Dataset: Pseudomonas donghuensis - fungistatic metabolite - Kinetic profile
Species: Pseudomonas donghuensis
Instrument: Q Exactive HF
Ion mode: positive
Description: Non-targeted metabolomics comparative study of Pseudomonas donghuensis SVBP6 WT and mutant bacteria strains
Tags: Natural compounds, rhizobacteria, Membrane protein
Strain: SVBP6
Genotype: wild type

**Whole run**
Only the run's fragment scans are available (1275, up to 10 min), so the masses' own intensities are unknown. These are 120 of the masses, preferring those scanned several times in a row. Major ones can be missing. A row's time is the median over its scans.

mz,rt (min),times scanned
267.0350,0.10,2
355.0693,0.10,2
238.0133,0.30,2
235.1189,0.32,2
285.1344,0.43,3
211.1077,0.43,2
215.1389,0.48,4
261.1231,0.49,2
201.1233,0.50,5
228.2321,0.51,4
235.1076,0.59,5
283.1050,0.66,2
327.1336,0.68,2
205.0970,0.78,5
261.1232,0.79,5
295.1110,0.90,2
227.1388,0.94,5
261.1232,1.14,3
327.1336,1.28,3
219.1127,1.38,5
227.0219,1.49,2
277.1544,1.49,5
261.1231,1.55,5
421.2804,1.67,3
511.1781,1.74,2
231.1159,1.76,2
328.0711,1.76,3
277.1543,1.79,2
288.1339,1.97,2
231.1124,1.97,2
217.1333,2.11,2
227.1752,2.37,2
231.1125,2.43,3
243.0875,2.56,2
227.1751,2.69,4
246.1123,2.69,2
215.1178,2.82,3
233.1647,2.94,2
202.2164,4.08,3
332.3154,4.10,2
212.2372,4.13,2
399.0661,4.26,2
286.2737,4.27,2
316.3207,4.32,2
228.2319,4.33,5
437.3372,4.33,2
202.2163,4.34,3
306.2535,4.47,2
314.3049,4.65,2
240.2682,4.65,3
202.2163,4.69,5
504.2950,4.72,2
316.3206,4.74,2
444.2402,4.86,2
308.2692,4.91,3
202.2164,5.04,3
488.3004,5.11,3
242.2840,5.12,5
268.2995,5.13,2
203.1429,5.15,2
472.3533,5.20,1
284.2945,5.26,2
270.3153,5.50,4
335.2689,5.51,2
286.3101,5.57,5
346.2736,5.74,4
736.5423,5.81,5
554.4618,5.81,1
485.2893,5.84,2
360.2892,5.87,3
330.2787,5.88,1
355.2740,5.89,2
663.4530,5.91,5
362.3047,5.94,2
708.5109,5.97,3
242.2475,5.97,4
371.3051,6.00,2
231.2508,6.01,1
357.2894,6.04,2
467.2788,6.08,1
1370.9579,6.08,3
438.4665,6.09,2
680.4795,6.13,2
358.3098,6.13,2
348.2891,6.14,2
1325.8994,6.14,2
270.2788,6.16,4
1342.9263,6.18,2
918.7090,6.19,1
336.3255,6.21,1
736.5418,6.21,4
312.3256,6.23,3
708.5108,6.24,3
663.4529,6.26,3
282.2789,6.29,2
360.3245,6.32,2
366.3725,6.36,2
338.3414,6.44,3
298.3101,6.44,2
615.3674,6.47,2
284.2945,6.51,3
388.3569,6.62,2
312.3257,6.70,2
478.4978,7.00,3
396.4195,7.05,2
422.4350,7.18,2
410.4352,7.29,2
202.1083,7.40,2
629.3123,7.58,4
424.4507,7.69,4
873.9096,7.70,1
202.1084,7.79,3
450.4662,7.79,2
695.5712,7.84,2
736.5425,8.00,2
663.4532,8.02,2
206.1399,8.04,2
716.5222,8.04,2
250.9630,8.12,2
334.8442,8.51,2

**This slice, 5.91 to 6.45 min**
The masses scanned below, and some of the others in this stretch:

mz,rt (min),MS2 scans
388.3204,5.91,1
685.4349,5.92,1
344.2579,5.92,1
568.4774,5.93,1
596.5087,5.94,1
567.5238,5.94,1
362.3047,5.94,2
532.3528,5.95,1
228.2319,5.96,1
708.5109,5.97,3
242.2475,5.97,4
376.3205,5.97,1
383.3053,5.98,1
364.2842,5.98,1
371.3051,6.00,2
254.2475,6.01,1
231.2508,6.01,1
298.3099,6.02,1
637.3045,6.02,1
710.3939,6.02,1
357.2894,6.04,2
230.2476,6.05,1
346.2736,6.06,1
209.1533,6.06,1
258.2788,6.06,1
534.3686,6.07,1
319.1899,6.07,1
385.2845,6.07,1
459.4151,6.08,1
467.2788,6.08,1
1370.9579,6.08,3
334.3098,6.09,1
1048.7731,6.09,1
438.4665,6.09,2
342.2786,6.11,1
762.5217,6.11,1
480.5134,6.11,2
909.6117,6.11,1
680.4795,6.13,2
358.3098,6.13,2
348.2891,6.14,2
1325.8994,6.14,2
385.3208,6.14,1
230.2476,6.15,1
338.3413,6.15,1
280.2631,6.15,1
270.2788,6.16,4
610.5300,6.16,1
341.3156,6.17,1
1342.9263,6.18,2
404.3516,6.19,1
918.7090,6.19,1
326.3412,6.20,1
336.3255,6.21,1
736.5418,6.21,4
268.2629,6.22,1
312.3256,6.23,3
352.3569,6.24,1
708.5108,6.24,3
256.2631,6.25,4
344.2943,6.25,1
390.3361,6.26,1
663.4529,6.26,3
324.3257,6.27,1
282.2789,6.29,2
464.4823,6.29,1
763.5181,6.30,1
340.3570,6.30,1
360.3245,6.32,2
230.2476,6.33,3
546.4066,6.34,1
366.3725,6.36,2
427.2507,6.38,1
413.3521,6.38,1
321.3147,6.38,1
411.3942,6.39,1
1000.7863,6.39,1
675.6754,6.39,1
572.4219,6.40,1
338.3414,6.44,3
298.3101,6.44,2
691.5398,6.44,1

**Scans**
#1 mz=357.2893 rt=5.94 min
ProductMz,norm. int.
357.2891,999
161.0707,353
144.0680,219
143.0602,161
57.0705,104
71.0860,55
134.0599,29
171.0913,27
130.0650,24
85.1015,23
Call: Tentative composition C23H37N2O+. (p = 0.65).
Assigned peaks:
- m/z 57.0705 C4H9+
- m/z 71.0860 C5H11+
- m/z 85.1015 C6H13+
- m/z 130.0650 C9H8N+
- m/z 134.0599 C8H8NO+
- m/z 143.0602 C9H7N2+
- m/z 144.0680 C9H8N2+•
- m/z 161.0707 C9H9N2O+ (loss of C14H28)
- m/z 171.0913 C11H11N2+ (loss of C12H26O)
- m/z 357.2891 precursor

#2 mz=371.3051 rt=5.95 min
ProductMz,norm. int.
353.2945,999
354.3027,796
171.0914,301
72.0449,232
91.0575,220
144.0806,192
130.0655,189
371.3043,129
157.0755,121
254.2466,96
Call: Composition C24H39N2O+; not identified further. (p = 0.97). Class: Indoles and derivatives.
Assigned peaks:
- m/z 72.0449 C3H6NO+
- m/z 130.0655 C9H8N+
- m/z 144.0806 C10H10N+
- m/z 157.0755 C10H9N2+
- m/z 171.0914 C11H11N2+
- m/z 353.2945 C24H37N2+ (loss of H2O)
- m/z 354.3027 C24H38N2+•
- m/z 371.3043 precursor

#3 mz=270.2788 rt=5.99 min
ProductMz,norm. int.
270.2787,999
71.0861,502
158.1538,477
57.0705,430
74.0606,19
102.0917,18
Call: Likely formula C17H35NO ([M+H]+, ion C17H36NO+). (p = 0.97).
Assigned peaks:
- m/z 57.0705 C4H9+
- m/z 71.0861 C5H11+ (loss of C12H25NO)
- m/z 158.1538 C9H20NO+ (loss of C8H16)
- m/z 270.2787 precursor
Possible structures for C17H35NO [M+H]+ (probability):
- N,N-bis(2-ethylhexyl)formamide, CCCCC(CC)CN(C=O)CC(CC)CCCC, p=0.28
- N,N-dioctylformamide, CCCCCCCCN(C=O)CCCCCCCC, p=0.06
- N-octylnonanamide, CCCCCCCCNC(=O)CCCCCCCC, p=0.04
- other, p=0.62

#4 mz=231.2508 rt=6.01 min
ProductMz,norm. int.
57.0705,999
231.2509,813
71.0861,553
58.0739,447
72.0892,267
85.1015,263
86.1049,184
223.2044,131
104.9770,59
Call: Composition C14H32NO+; not identified further. The selected precursor is its M+1 isotope peak. (p = 0.98)

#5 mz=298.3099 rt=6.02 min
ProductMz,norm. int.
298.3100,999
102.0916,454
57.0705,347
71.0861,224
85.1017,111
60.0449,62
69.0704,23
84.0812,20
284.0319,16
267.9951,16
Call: Likely formula C19H39NO ([M+H]+, ion C19H40NO+). (p = 0.94). Class: Fatty Acyls.
Assigned peaks:
- m/z 57.0705 C4H9+
- m/z 60.0449 C2H6NO+
- m/z 69.0704 C5H9+
- m/z 71.0861 C5H11+
- m/z 84.0812 C5H10N+
- m/z 85.1017 C6H13+
- m/z 102.0916 C5H12NO+ (loss of C14H28)
- m/z 298.3100 precursor
Possible structures for C19H39NO [M+H]+ (probability):
- N-methyloctadecanamide, CCCCCCCCCCCCCCCCCC(=O)NC, p=0.49
- nonadecanamide, CCCCCCCCCCCCCCCCCCC(N)=O, p=0.07
- other, p=0.44

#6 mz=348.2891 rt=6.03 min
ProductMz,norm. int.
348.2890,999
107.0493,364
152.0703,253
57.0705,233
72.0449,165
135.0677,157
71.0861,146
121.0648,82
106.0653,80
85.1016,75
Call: Composition C22H38NO2+; not identified further. (p = 1.00).
Assigned peaks:
- m/z 57.0705 C4H9+
- m/z 71.0861 C5H11+
- m/z 72.0449 C3H6NO+
- m/z 85.1016 C6H13+
- m/z 106.0653 C7H8N+
- m/z 107.0493 C7H7O+
- m/z 121.0648 C8H9O+
- m/z 135.0677 C8H9NO+•
- m/z 152.0703 C8H10NO2+ (loss of C14H28)
- m/z 348.2890 precursor

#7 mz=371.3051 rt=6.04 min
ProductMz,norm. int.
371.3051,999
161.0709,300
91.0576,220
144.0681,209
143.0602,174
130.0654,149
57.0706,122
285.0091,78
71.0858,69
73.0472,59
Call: Likely formula C24H38N2O ([M+H]+, ion C24H39N2O+). (p = 0.78). Class: Indoles and derivatives. A better scan would help confirm this.
Assigned peaks:
- m/z 57.0706 C4H9+
- m/z 71.0858 C5H11+
- m/z 130.0654 C9H8N+
- m/z 143.0602 C9H7N2+
- m/z 144.0681 C9H8N2+•
- m/z 161.0709 C9H9N2O+
- m/z 371.3051 precursor

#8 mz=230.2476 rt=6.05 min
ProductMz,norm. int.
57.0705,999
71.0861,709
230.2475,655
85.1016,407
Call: Composition C14H32NO+; not identified further. (p = 1.00).
Assigned peaks:
- m/z 57.0705 C4H9+ (loss of C10H23NO)
- m/z 71.0861 C5H11+ (loss of C9H21NO)
- m/z 85.1016 C6H13+ (loss of C8H19NO)
- m/z 230.2475 precursor

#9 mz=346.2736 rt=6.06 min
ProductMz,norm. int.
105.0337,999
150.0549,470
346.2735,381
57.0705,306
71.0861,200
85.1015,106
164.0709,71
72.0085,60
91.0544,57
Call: Likely formula C22H35NO2 ([M+H]+, ion C22H36NO2+). (p = 0.92). Class: Benzene and substituted derivatives.
Assigned peaks:
- m/z 57.0705 C4H9+
- m/z 71.0861 C5H11+
- m/z 72.0085 C2H2NO2+
- m/z 85.1015 C6H13+
- m/z 91.0544 C7H7+
- m/z 105.0337 C7H5O+
- m/z 150.0549 C8H8NO2+ (loss of C14H28)
- m/z 164.0709 C9H10NO2+ (loss of C13H26)
- m/z 346.2735 precursor

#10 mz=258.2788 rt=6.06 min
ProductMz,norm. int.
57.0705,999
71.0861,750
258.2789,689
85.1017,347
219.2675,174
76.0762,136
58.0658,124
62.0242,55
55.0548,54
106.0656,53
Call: Likely formula C16H35NO ([M+H]+, ion C16H36NO+). (p = 0.97).
Assigned peaks:
- m/z 55.0548 C4H7+
- m/z 57.0705 C4H9+
- m/z 58.0658 C3H8N+
- m/z 71.0861 C5H11+ (loss of C11H25NO)
- m/z 76.0762 C3H10NO+ (loss of C13H26)
- m/z 85.1017 C6H13+ (loss of C10H23NO)
- m/z 258.2789 precursor

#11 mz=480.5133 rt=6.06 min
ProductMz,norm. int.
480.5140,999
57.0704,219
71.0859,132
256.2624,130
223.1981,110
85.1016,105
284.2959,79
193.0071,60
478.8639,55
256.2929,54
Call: Composition C32H66NO+; not identified further. (p = 0.98).
Assigned peaks:
- m/z 57.0704 C4H9+
- m/z 71.0859 C5H11+
- m/z 85.1016 C6H13+
- m/z 284.2959 C18H38NO+ (loss of C14H28)
- m/z 480.5140 precursor
Possible structures for C32H65NO [M+H]+ (probability):
- N-hexadecylhexadecanamide, CCCCCCCCCCCCCCCCNC(=O)CCCCCCCCCCCCCCC, p=0.26
- other, p=0.74

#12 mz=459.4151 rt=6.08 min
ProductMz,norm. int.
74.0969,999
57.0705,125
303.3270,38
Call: Small ions: 74.0969 C4H12N+. Candidate ion formulas, none certain: C26H55N2O4+ 0.24.

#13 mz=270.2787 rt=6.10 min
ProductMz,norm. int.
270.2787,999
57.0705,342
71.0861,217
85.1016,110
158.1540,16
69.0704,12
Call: Composition C17H36NO+; not identified further. (p = 1.00).
Assigned peaks:
- m/z 57.0705 C4H9+
- m/z 71.0861 C5H11+ (loss of C12H25NO)
- m/z 85.1016 C6H13+ (loss of C11H23NO)
- m/z 158.1540 C9H20NO+ (loss of C8H16)
- m/z 270.2787 precursor

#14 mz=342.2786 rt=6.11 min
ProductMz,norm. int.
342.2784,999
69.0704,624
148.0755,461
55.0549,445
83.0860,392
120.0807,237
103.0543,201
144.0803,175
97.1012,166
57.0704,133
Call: Likely formula C23H35NO ([M+H]+, ion C23H36NO+). (p = 0.71).
Assigned peaks:
- m/z 55.0549 C4H7+
- m/z 57.0704 C4H9+
- m/z 69.0704 C5H9+
- m/z 83.0860 C6H11+
- m/z 97.1012 C7H13+
- m/z 103.0543 C8H7+
- m/z 120.0807 C8H10N+
- m/z 144.0803 C10H10N+ (loss of C13H26O)
- m/z 148.0755 C9H10NO+ (loss of C14H26)
- m/z 342.2784 precursor

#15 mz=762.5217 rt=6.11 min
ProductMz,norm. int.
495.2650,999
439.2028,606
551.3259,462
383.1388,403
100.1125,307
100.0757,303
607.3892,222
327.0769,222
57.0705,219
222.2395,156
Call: Small ions: 100.1125 C6H14N+, 100.0757 C5H10NO+.

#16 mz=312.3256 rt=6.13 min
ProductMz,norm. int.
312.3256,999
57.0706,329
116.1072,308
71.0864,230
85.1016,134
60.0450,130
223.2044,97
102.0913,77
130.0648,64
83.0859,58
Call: Likely formula C20H41NO ([M+H]+, ion C20H42NO+). (p = 0.94).
Assigned peaks:
- m/z 57.0706 C4H9+
- m/z 60.0450 C2H6NO+
- m/z 71.0864 C5H11+
- m/z 83.0859 C6H11+
- m/z 85.1016 C6H13+
- m/z 102.0913 C5H12NO+
- m/z 116.1072 C6H14NO+ (loss of C14H28)
- m/z 312.3256 precursor
Possible structures for C20H41NO [M+H]+ (probability):
- 3,7,11,15-tetramethylhexadecanamide, CC(C)CCCC(C)CCCC(C)CCCC(C)CC(N)=O, p=0.18
- other, p=0.82

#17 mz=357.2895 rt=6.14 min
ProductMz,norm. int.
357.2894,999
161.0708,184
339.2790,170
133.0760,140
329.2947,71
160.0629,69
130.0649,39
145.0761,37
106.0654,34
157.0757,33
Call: Tentative composition C23H37N2O+. (p = 0.67).
Assigned peaks:
- m/z 106.0654 C7H8N+
- m/z 130.0649 C9H8N+
- m/z 133.0760 C8H9N2+
- m/z 145.0761 C9H9N2+
- m/z 157.0757 C10H9N2+
- m/z 160.0629 C9H8N2O+•
- m/z 161.0708 C9H9N2O+ (loss of C14H28)
- m/z 329.2947 C22H37N2+ (loss of CO)
- m/z 339.2790 C23H35N2+ (loss of H2O)
- m/z 357.2894 precursor

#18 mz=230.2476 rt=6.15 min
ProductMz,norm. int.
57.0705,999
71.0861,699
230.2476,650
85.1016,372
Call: Composition C14H32NO+; not identified further. (p = 1.00).
Assigned peaks:
- m/z 57.0705 C4H9+ (loss of C10H23NO)
- m/z 71.0861 C5H11+ (loss of C9H21NO)
- m/z 85.1016 C6H13+ (loss of C8H19NO)
- m/z 230.2476 precursor

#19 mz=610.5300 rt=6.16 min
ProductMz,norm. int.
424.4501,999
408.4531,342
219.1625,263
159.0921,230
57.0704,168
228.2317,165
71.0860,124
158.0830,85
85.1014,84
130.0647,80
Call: Small ions: 159.0921 C10H11N2+, 130.0647 C9H8N+, 85.1014 C6H13+, 71.0860 C5H11+, 57.0704 C4H9+. Commonly read as 159.0921 (tryptophan immonium), though other structures fit.

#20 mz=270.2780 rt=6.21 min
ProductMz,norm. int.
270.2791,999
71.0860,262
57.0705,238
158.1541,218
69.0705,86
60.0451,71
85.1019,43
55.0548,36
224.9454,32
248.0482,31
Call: Likely formula C17H35NO ([M+H]+, ion C17H36NO+). (p = 0.94).
Assigned peaks:
- m/z 55.0548 C4H7+
- m/z 57.0705 C4H9+
- m/z 60.0451 C2H6NO+
- m/z 69.0705 C5H9+
- m/z 71.0860 C5H11+ (loss of C12H25NO)
- m/z 85.1019 C6H13+ (loss of C11H23NO)
- m/z 158.1541 C9H20NO+ (loss of C8H16)
- m/z 270.2791 precursor
Possible structures for C17H35NO [M+H]+ (probability):
- N,N-bis(2-ethylhexyl)formamide, CCCCC(CC)CN(C=O)CC(CC)CCCC, p=0.28
- N,N-dioctylformamide, CCCCCCCCN(C=O)CCCCCCCC, p=0.06
- N-octylnonanamide, CCCCCCCCNC(=O)CCCCCCCC, p=0.04
- other, p=0.62

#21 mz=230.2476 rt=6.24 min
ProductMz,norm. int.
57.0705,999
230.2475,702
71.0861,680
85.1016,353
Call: Composition C14H32NO+; not identified further. (p = 1.00).
Assigned peaks:
- m/z 57.0705 C4H9+ (loss of C10H23NO)
- m/z 71.0861 C5H11+ (loss of C9H21NO)
- m/z 85.1016 C6H13+ (loss of C8H19NO)
- m/z 230.2475 precursor

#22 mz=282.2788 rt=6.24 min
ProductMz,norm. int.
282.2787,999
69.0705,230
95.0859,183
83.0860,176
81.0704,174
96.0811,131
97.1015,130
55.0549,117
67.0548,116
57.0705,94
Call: Composition C18H36NO+; not identified further. Possibly formed in the source. (p = 1.00).
Assigned peaks:
- m/z 55.0549 C4H7+
- m/z 57.0705 C4H9+
- m/z 67.0548 C5H7+
- m/z 69.0705 C5H9+
- m/z 81.0704 C6H9+
- m/z 83.0860 C6H11+ (loss of C12H25NO)
- m/z 95.0859 C7H11+ (loss of C11H25NO)
- m/z 96.0811 C6H10N+ (loss of C12H26O)
- m/z 97.1015 C7H13+ (loss of C11H23NO)
- m/z 282.2787 precursor

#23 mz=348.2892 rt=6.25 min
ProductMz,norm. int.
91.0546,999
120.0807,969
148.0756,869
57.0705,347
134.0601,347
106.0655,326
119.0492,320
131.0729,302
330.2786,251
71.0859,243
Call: Composition C22H38NO2+; not identified further. (p = 1.00).
Assigned peaks:
- m/z 57.0705 C4H9+
- m/z 71.0859 C5H11+
- m/z 91.0546 C7H7+
- m/z 106.0655 C7H8N+
- m/z 119.0492 C8H7O+
- m/z 120.0807 C8H10N+
- m/z 131.0729 C9H9N+•
- m/z 134.0601 C8H8NO+
- m/z 148.0756 C9H10NO+
- m/z 330.2786 C22H36NO+ (loss of H2O)

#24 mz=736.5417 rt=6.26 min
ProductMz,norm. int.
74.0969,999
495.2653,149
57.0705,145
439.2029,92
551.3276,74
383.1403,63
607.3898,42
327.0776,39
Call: Small ions: 74.0969 C4H12N+. Candidate ion formulas, none certain: C48H70N3O3+ 0.09.

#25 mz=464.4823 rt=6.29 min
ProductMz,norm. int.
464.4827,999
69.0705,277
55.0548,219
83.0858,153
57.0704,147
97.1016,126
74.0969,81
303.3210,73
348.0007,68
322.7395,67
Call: Tentative composition C31H62NO+. (p = 0.81).
Assigned peaks:
- m/z 55.0548 C4H7+
- m/z 57.0704 C4H9+
- m/z 69.0705 C5H9+
- m/z 74.0969 C4H12N+
- m/z 83.0858 C6H11+
- m/z 97.1016 C7H13+
- m/z 464.4827 precursor

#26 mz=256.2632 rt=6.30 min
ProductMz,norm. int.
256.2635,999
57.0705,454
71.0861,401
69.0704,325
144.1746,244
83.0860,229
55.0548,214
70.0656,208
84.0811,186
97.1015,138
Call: Likely formula C16H33NO ([M+H]+, ion C16H34NO+). (p = 0.85).
Assigned peaks:
- m/z 55.0548 C4H7+
- m/z 57.0705 C4H9+ (loss of C12H25NO)
- m/z 69.0704 C5H9+ (loss of C11H25NO)
- m/z 70.0656 C4H8N+ (loss of C12H26O)
- m/z 71.0861 C5H11+ (loss of C11H23NO)
- m/z 83.0860 C6H11+ (loss of C10H23NO)
- m/z 84.0811 C5H10N+ (loss of C11H24O)
- m/z 97.1015 C7H13+ (loss of C9H21NO)
- m/z 144.1746 C9H22N+ (loss of C7H12O)
- m/z 256.2635 precursor

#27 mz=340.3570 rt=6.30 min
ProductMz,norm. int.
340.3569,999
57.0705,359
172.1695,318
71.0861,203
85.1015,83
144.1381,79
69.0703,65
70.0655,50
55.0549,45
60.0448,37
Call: Likely formula C22H45NO ([M+H]+, ion C22H46NO+). (p = 0.96).
Assigned peaks:
- m/z 55.0549 C4H7+
- m/z 57.0705 C4H9+
- m/z 60.0448 C2H6NO+
- m/z 69.0703 C5H9+
- m/z 70.0655 C4H8N+
- m/z 71.0861 C5H11+
- m/z 85.1015 C6H13+
- m/z 144.1381 C8H18NO+ (loss of C14H28)
- m/z 172.1695 C10H22NO+ (loss of C12H24)
- m/z 340.3569 precursor

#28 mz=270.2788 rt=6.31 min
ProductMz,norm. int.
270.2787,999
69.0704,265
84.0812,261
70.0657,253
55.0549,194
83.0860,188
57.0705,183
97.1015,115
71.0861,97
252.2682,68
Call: Composition C17H36NO+; not identified further. (p = 1.00).
Assigned peaks:
- m/z 55.0549 C4H7+
- m/z 57.0705 C4H9+
- m/z 69.0704 C5H9+
- m/z 70.0657 C4H8N+
- m/z 71.0861 C5H11+ (loss of C12H25NO)
- m/z 83.0860 C6H11+ (loss of C11H25NO)
- m/z 84.0812 C5H10N+ (loss of C12H26O)
- m/z 97.1015 C7H13+ (loss of C10H23NO)
- m/z 252.2682 C17H34N+ (loss of H2O)
- m/z 270.2787 precursor

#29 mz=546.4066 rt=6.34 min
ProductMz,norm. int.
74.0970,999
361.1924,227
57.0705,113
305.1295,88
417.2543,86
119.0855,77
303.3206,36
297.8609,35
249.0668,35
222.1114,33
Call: Small ions: 119.0855 C9H11+, 74.0970 C4H12N+.

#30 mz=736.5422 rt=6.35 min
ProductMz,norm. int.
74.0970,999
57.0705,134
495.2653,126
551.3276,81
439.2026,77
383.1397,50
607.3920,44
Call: Small ions: 74.0970 C4H12N+. Candidate ion formulas, none certain: C46H75NO4P+ 0.16.

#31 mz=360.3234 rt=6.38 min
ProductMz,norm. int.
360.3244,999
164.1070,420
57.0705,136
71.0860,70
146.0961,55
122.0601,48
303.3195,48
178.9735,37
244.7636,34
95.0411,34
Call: Composition C22H43NNaO+; not identified further. This ion alone may not settle the call.

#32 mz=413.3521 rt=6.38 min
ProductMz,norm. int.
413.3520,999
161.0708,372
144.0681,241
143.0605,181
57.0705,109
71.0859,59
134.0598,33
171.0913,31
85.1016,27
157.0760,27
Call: Best formula C27H44N2O as [M+H]+; not identified further.
Assigned peaks:
- m/z 57.0705 C4H9+
- m/z 71.0859 C5H11+
- m/z 85.1016 C6H13+
- m/z 134.0598 C8H8NO+
- m/z 143.0605 C9H7N2+
- m/z 144.0681 C9H8N2+•
- m/z 157.0760 C10H9N2+
- m/z 161.0708 C9H9N2O+
- m/z 171.0913 C11H11N2+
- m/z 413.3520 precursor

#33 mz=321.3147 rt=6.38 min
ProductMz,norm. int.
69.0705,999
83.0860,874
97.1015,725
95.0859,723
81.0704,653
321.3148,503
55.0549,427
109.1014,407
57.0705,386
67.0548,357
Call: Composition C22H41O+; not identified further. (p = 1.00). Class: Fatty Acyls. Possibly formed in the source.
Assigned peaks:
- m/z 55.0549 C4H7+
- m/z 57.0705 C4H9+
- m/z 67.0548 C5H7+
- m/z 69.0705 C5H9+
- m/z 81.0704 C6H9+
- m/z 83.0860 C6H11+
- m/z 95.0859 C7H11+
- m/z 97.1015 C7H13+
- m/z 109.1014 C8H13+
- m/z 321.3148 precursor

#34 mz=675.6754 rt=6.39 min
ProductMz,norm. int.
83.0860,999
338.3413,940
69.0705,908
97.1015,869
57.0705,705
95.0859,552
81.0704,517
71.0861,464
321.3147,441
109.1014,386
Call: Composition C44H87N2O2+; not identified further. (p = 0.99). Class: Fatty Acyls.
Assigned peaks:
- m/z 57.0705 C4H9+
- m/z 69.0705 C5H9+
- m/z 71.0861 C5H11+
- m/z 81.0704 C6H9+
- m/z 83.0860 C6H11+
- m/z 95.0859 C7H11+
- m/z 97.1015 C7H13+
- m/z 109.1014 C8H13+
- m/z 321.3147 C22H41O+
- m/z 338.3413 C22H44NO+

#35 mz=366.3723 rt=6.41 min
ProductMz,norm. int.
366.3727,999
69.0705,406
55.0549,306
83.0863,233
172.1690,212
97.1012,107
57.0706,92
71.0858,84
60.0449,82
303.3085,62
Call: Likely formula C24H47NO ([M+H]+, ion C24H48NO+). (p = 0.88).
Assigned peaks:
- m/z 55.0549 C4H7+
- m/z 57.0706 C4H9+
- m/z 60.0449 C2H6NO+
- m/z 69.0705 C5H9+
- m/z 71.0858 C5H11+
- m/z 83.0863 C6H11+
- m/z 97.1012 C7H13+
- m/z 172.1690 C10H22NO+ (loss of C14H26)
- m/z 366.3727 precursor

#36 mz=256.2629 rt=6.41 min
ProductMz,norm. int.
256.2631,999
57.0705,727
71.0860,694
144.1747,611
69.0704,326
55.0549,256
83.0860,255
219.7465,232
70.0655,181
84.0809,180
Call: Likely formula C16H33NO ([M+H]+, ion C16H34NO+). (p = 0.85).
Assigned peaks:
- m/z 55.0549 C4H7+
- m/z 57.0705 C4H9+ (loss of C12H25NO)
- m/z 69.0704 C5H9+ (loss of C11H25NO)
- m/z 70.0655 C4H8N+ (loss of C12H26O)
- m/z 71.0860 C5H11+ (loss of C11H23NO)
- m/z 83.0860 C6H11+ (loss of C10H23NO)
- m/z 84.0809 C5H10N+ (loss of C11H24O)
- m/z 144.1747 C9H22N+ (loss of C7H12O)
- m/z 256.2631 precursor

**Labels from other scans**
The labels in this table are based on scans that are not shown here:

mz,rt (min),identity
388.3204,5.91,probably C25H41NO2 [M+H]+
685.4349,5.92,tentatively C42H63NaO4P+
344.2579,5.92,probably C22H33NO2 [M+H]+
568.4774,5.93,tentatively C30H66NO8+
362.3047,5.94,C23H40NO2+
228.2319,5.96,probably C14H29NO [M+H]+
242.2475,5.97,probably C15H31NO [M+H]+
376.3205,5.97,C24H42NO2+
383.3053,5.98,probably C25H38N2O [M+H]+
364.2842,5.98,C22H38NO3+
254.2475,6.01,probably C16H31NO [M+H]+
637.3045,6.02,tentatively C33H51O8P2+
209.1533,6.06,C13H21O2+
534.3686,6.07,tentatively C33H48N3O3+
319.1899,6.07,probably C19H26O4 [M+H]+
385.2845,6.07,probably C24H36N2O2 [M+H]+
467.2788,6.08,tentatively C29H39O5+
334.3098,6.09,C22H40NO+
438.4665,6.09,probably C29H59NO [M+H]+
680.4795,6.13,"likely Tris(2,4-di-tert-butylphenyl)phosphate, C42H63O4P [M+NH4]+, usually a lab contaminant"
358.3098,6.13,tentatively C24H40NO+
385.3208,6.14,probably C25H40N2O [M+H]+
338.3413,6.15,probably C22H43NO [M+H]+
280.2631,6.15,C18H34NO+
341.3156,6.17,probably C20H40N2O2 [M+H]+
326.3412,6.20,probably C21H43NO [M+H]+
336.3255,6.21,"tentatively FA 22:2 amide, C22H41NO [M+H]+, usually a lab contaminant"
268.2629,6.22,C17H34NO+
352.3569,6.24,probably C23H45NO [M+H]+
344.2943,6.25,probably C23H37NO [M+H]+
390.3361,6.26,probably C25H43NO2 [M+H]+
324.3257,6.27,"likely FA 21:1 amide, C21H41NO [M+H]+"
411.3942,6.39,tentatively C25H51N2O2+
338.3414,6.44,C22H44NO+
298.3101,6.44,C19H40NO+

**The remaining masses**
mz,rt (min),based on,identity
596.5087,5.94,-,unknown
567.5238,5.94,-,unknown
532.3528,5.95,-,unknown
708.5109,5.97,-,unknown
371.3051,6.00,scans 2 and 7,probably C24H38N2O [M+H]+
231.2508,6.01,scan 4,perhaps an isotope peak of C14H32NO+
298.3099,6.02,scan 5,probably C19H39NO [M+H]+
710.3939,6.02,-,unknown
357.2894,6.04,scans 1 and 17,tentatively C23H37N2O+
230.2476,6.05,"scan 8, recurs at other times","C14H32NO+ (perhaps background, or a peak's tail)"
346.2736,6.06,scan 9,probably C22H35NO2 [M+H]+
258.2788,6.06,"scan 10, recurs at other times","probably C16H35NO [M+H]+ (perhaps background, or a peak's tail)"
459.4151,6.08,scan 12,unknown
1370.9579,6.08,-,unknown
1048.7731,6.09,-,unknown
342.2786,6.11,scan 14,probably C23H35NO [M+H]+
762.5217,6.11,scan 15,unknown
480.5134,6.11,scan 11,C32H66NO+
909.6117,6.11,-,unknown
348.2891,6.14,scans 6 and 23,C22H38NO2+
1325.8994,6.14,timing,"probably [2M+H]+ of the molecule that gives 680.4795 (likely Tris(2,4-di-tert-butylphenyl)phosphate), usually a lab contaminant"
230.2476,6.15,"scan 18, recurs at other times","C14H32NO+ (perhaps background, or a peak's tail)"
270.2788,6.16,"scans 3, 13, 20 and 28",probably C17H35NO [M+H]+
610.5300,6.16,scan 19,unknown
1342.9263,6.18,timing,"probably [2M+NH4]+ of the molecule that gives 680.4795 (likely Tris(2,4-di-tert-butylphenyl)phosphate), usually a lab contaminant"
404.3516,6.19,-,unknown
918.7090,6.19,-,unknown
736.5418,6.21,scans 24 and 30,unknown
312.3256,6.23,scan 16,probably C20H41NO [M+H]+
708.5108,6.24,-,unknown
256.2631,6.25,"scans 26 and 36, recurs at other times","probably C16H33NO [M+H]+ (perhaps background, or a peak's tail)"
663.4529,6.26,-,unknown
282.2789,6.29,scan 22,C18H36NO+
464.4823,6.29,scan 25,tentatively C31H62NO+
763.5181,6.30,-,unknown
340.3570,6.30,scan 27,probably C22H45NO [M+H]+
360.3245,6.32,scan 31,probably C22H43NNaO+
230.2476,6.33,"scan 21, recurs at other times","C14H32NO+ (perhaps background, or a peak's tail)"
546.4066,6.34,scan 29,unknown
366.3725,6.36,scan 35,probably C24H47NO [M+H]+
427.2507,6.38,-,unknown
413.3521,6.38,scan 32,probably C27H44N2O [M+H]+
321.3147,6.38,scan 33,C22H41O+
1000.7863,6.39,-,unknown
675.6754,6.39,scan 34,C44H87N2O2+
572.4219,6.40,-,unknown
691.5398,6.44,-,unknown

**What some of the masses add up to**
- At 6.13 min, 3 masses probably come from one molecule, likely Tris(2,4-di-tert-butylphenyl)phosphate (C42H63O4P), usually a lab contaminant: 680.4795 [M+NH4]+, 1325.8994 [2M+H]+ and 1342.9263 [2M+NH4]+.